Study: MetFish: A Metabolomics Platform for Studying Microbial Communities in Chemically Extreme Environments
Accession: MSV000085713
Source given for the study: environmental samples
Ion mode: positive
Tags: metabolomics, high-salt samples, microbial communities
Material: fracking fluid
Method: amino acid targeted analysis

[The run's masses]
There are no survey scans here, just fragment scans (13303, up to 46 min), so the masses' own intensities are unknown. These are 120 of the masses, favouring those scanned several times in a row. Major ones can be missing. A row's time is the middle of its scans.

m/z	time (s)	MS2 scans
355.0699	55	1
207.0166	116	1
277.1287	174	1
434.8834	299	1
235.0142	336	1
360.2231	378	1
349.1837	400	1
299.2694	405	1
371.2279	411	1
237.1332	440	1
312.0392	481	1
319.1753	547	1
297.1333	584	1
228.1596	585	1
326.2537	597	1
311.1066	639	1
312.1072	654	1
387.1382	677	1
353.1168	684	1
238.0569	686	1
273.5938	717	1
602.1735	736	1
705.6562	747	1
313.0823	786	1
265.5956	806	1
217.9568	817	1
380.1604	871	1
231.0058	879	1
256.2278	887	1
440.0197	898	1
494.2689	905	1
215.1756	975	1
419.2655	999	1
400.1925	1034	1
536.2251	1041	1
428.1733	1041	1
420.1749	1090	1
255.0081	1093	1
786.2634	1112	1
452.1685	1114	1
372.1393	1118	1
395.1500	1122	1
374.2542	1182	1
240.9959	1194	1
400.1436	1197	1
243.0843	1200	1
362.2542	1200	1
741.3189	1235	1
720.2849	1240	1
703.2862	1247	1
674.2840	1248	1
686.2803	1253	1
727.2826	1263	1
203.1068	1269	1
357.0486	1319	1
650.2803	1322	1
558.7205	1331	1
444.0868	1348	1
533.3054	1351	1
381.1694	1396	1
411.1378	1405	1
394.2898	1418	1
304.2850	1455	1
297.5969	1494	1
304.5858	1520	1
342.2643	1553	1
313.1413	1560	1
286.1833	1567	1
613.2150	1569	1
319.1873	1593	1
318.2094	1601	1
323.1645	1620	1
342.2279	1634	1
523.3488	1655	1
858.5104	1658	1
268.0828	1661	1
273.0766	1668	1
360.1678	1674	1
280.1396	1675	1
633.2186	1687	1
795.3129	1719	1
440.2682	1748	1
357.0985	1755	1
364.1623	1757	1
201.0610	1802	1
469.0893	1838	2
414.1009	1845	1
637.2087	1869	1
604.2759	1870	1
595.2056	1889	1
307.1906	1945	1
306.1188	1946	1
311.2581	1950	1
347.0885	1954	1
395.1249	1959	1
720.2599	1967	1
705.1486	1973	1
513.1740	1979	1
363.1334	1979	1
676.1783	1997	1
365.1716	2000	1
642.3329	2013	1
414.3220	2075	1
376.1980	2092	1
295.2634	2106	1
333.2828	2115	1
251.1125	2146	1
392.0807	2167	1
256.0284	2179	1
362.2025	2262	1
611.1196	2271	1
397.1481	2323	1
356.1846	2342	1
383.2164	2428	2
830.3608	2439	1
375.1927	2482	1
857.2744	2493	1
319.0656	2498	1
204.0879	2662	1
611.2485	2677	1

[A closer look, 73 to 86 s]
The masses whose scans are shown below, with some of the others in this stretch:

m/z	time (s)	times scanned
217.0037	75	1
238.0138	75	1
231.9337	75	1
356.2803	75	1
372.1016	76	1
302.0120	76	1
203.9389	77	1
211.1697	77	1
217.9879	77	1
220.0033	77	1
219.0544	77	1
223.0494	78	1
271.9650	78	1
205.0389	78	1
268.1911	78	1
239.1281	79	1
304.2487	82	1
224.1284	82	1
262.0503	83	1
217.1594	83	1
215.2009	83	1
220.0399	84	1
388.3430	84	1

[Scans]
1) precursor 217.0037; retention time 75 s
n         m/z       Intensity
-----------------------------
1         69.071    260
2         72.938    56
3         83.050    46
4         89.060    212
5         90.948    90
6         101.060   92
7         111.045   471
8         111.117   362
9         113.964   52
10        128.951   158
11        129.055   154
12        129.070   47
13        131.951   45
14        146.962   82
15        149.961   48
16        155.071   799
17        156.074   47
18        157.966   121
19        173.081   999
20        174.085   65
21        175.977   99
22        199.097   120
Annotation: Reads as inorganic or metal-containing ion.

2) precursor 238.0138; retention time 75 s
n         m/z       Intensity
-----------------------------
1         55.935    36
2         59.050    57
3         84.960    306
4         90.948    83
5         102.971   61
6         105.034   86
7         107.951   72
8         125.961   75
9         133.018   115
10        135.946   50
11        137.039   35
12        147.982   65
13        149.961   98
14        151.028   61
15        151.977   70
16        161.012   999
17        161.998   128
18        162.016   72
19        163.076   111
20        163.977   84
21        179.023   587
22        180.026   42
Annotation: Probably not a sample metabolite as such: calcium adduct ion, CaC8H7N4ONa+.

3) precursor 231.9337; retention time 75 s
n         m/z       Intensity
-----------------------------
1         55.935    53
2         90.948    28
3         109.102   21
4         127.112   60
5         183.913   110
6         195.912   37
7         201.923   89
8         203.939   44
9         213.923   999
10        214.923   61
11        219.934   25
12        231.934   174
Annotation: Reads as inorganic or metal-containing ion.

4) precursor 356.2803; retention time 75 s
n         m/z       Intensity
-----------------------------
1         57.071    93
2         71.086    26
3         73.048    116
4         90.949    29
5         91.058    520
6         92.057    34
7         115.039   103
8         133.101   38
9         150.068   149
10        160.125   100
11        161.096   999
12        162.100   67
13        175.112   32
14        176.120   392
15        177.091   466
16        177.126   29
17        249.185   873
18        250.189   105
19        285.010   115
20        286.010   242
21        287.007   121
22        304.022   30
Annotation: Best ion formula, uncertain: C20H38NO4+.
Annotated peaks:
- 177.091 C11H13O2+
- 176.120 C12H16O+•
- 161.096 C11H13O+
- 160.125 C12H16+•
- 150.068 C9H10O2+•
- 115.039 C5H7O3+
- 57.071 C4H9+

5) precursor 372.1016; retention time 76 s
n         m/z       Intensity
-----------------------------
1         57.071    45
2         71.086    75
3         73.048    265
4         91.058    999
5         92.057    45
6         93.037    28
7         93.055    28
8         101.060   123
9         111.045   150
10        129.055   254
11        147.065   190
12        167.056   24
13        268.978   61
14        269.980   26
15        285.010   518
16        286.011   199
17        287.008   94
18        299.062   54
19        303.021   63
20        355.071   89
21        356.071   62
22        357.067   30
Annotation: Candidate ion formulas, none certain: C18H18N3O4S+, score 0.63. If right, neutral C18H17N3O4S, [M+H]+. If C18H18N3O4S+: assigned product ions: 356.071 C17H14N3O4S+, 147.065 C6H11O4+, 129.055 C6H9O3+, 111.045 C6H7O2+, 101.060 C5H9O2+, 91.058 C4H11S+, 71.086 C5H11+, 57.071 C4H9+. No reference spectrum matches.

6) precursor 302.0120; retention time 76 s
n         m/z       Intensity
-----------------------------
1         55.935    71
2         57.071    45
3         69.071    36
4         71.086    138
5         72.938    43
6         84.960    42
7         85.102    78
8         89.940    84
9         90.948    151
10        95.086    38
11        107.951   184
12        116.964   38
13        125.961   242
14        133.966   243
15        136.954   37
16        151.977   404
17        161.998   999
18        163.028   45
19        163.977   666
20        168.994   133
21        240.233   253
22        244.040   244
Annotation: Probably not a sample metabolite as such: iron adduct ion, FeC13H12NO4+.

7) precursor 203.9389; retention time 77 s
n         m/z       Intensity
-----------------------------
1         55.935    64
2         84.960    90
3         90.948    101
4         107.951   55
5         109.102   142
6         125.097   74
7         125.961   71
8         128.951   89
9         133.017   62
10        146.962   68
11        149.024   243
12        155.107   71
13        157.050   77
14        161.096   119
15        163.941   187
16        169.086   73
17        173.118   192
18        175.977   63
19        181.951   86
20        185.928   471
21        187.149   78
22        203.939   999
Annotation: Neutral losses: H2O to 185.928. No formula scored well. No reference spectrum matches.

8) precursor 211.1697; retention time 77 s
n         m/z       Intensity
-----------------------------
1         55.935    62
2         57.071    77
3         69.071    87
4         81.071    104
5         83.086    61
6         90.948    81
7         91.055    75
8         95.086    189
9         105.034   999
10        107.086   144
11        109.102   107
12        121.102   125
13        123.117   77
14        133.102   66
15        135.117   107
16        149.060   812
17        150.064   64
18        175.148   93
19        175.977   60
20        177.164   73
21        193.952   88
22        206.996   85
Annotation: Composition C13H23O2+; not identified further.

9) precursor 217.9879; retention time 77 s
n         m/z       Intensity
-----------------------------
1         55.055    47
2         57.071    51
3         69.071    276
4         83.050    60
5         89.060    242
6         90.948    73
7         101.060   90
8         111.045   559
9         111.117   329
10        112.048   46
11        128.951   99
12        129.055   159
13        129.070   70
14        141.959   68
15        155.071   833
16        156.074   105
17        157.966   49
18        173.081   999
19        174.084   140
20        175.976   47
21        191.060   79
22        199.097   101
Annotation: No formula scored well. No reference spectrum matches.

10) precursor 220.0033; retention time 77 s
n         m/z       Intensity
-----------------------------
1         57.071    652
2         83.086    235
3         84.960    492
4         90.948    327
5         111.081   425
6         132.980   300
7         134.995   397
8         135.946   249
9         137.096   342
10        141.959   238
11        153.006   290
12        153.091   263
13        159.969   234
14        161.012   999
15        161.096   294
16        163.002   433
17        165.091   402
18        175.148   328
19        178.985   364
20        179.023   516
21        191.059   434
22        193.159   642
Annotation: No formula scored well. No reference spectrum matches.

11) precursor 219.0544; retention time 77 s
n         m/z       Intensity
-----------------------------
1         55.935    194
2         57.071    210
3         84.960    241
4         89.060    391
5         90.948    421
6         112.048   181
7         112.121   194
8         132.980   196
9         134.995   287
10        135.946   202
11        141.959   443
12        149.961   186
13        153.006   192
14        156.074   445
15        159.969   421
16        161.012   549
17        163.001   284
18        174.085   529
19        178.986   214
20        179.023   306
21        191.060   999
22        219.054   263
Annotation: Reads as metal adduct ion.

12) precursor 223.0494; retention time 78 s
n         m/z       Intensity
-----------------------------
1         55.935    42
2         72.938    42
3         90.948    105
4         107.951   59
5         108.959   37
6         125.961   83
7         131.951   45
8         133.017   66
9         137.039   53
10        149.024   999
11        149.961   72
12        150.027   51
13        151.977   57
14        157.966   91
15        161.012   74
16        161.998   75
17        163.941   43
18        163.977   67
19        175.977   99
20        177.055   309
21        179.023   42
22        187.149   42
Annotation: Probably not a sample metabolite as such: calcium adduct ion, CaC7H14NO3Na+.

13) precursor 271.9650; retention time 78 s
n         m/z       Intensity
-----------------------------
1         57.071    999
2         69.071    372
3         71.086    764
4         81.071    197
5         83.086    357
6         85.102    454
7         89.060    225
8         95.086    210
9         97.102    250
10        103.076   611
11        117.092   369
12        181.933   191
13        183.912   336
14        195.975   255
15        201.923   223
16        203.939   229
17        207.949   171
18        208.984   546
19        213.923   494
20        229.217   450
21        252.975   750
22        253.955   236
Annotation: Neutral losses: H2O to 253.955, CH2O2 + H2O to 207.949. By mass alone: 71.086 C5H11+, 69.071 C5H9+, 57.071 C4H9+. No formula scored well. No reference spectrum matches.

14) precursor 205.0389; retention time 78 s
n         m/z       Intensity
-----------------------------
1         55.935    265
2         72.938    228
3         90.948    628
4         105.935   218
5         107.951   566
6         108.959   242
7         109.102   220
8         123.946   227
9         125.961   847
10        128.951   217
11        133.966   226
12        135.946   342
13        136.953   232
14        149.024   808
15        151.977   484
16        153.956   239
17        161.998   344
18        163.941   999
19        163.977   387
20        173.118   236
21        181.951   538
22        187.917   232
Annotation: Reads as inorganic or metal-containing ion.

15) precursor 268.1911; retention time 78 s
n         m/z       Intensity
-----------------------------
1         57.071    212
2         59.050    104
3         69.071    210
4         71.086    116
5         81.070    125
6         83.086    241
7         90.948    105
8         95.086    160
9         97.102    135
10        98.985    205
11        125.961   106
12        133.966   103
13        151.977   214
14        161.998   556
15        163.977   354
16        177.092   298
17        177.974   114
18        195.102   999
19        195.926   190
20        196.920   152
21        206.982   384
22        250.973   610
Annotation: Ion C15H26NO3+, likely [M+NH4]+ of C15H22O3; structure open. Some main peaks are unassigned, so the spectrum may be mixed.

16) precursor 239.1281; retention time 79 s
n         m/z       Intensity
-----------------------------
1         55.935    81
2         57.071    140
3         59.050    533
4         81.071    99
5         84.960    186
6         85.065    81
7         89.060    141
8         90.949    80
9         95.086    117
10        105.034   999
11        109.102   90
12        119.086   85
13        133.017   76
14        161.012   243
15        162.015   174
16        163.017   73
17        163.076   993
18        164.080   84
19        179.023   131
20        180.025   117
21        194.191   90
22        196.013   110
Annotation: Ion C13H19O4+, likely [M+H]+ of C13H18O4; structure open. Likely class: Benzene and substituted derivatives.
Annotated peaks:
- 163.076 C10H11O2+ (C3H8O2 lost)
- 119.086 C9H11+
- 109.102 C8H13+
- 105.034 C7H5O+
- 95.086 C7H11+
- 89.060 C4H9O2+
- 85.065 C5H9O+
- 81.071 C6H9+
- 59.050 C3H7O+
- 57.071 C4H9+

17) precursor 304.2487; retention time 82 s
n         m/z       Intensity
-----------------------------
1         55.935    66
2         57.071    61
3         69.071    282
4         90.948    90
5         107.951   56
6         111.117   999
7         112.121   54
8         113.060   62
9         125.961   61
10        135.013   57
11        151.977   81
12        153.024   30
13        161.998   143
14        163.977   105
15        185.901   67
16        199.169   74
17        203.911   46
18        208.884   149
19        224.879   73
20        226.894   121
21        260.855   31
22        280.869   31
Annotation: Composition C16H34NO4+; not identified further.
Annotated peaks:
- 199.169 C12H23O2+
- 113.060 C6H9O2+
- 111.117 C8H15+
- 69.071 C5H9+
- 57.071 C4H9+

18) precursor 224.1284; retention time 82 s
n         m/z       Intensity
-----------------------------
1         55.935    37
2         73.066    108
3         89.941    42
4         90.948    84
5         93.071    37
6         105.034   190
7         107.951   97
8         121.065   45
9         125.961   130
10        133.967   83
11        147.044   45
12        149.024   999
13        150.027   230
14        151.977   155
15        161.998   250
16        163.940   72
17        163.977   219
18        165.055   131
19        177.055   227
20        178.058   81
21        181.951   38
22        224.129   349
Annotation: Best ion formula, uncertain: C12H18NO3+. Some main peaks are unassigned, so the spectrum may be mixed.

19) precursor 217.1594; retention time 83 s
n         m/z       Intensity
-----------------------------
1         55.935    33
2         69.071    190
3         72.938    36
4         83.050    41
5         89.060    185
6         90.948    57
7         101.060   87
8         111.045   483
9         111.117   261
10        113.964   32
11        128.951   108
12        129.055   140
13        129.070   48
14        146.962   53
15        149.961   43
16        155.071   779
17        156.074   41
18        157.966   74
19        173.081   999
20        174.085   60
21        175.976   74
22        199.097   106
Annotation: Best ion formula, uncertain: C15H21O+. Some main peaks are unassigned, so the spectrum may be mixed.

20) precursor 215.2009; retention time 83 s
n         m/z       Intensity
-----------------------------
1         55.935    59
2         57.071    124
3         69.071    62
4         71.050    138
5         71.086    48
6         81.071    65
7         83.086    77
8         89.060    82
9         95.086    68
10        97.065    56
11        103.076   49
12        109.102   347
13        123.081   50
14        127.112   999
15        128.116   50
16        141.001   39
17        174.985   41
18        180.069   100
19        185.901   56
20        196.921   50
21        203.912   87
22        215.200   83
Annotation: Ion C13H27O2+, likely [M+H]+ of C13H26O2; structure open.
Annotated peaks:
- 215.200 C13H27O2+ precursor
- 127.112 C8H15O+ (C5H12O lost)
- 109.102 C8H13+
- 103.076 C5H11O2+
- 97.065 C6H9O+
- 95.086 C7H11+
- 83.086 C6H11+
- 81.071 C6H9+
- 71.086 C5H11+
- 71.050 C4H7O+
- 69.071 C5H9+
- 57.071 C4H9+

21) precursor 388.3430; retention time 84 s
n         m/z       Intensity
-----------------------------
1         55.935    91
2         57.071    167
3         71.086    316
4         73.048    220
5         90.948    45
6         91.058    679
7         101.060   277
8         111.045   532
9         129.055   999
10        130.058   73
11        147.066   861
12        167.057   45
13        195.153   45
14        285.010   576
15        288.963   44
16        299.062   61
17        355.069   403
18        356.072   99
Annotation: Ion C22H46NO4+, likely [M+NH4]+ of C22H42O4; structure open. Likely class: Fatty Acyls.
Annotated peaks:
- 147.066 C6H11O4+
- 129.055 C6H9O3+
- 111.045 C6H7O2+
- 101.060 C5H9O2+
- 71.086 C5H11+
- 57.071 C4H9+
Ranked candidates for C22H42O4 [M+NH4]+:
- Di(2-ethylhexyl) adipate, CCCCC(CC)COC(=O)CCCCC(=O)OCC(CC)CCCC (0.18)
- 6-hexadecan-7-yloxy-6-oxohexanoic acid, CCCCCCCCCC(CCCCCC)OC(=O)CCCCC(=O)O (0.08)
- dioctan-2-yl hexanedioate, CCCCCCC(C)OC(=O)CCCCC(=O)OC(C)CCCCCC (0.07)
- Dioctyl adipate, CCCCCCCCOC(=O)CCCCC(=O)OCCCCCCCC (0.04)
- something else (0.63)

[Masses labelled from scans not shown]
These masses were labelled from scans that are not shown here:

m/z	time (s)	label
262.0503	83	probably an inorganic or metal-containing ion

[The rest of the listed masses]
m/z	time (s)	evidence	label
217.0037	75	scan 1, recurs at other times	probably an inorganic or metal-containing ion (perhaps background, or a peak's tail)
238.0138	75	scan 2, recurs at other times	probably a calcium adduct ion (perhaps background, or a peak's tail)
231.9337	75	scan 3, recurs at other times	probably an inorganic or metal-containing ion (perhaps background, or a peak's tail)
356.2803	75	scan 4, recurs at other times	tentatively C20H38NO4+ (perhaps background, or a peak's tail)
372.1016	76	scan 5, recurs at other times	no label (perhaps background, or a peak's tail)
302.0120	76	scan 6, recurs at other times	probably an iron adduct ion (perhaps background, or a peak's tail)
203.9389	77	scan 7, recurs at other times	no label (perhaps background, or a peak's tail)
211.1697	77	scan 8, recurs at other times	probably C13H23O2+ (perhaps background, or a peak's tail)
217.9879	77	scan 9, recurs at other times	no label (perhaps background, or a peak's tail)
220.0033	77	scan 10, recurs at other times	no label (perhaps background, or a peak's tail)
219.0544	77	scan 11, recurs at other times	probably a metal adduct ion (perhaps background, or a peak's tail)
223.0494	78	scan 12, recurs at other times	probably a calcium adduct ion (perhaps background, or a peak's tail)
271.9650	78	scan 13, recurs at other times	no label (perhaps background, or a peak's tail)
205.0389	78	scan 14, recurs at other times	probably an inorganic or metal-containing ion (perhaps background, or a peak's tail)
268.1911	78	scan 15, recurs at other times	probably C15H22O3 [M+NH4]+ (the spectrum may be mixed) (perhaps background, or a peak's tail)
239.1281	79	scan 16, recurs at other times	probably C13H18O4 [M+H]+ (perhaps background, or a peak's tail)
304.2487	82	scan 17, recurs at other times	C16H34NO4+ (perhaps background, or a peak's tail)
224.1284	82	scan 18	tentatively C12H18NO3+ (the spectrum may be mixed)
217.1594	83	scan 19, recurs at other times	tentatively C15H21O+ (the spectrum may be mixed) (perhaps background, or a peak's tail)
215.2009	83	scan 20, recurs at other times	probably C13H26O2 [M+H]+ (perhaps background, or a peak's tail)
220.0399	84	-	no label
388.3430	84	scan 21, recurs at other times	probably C22H42O4 [M+NH4]+ (perhaps background, or a peak's tail)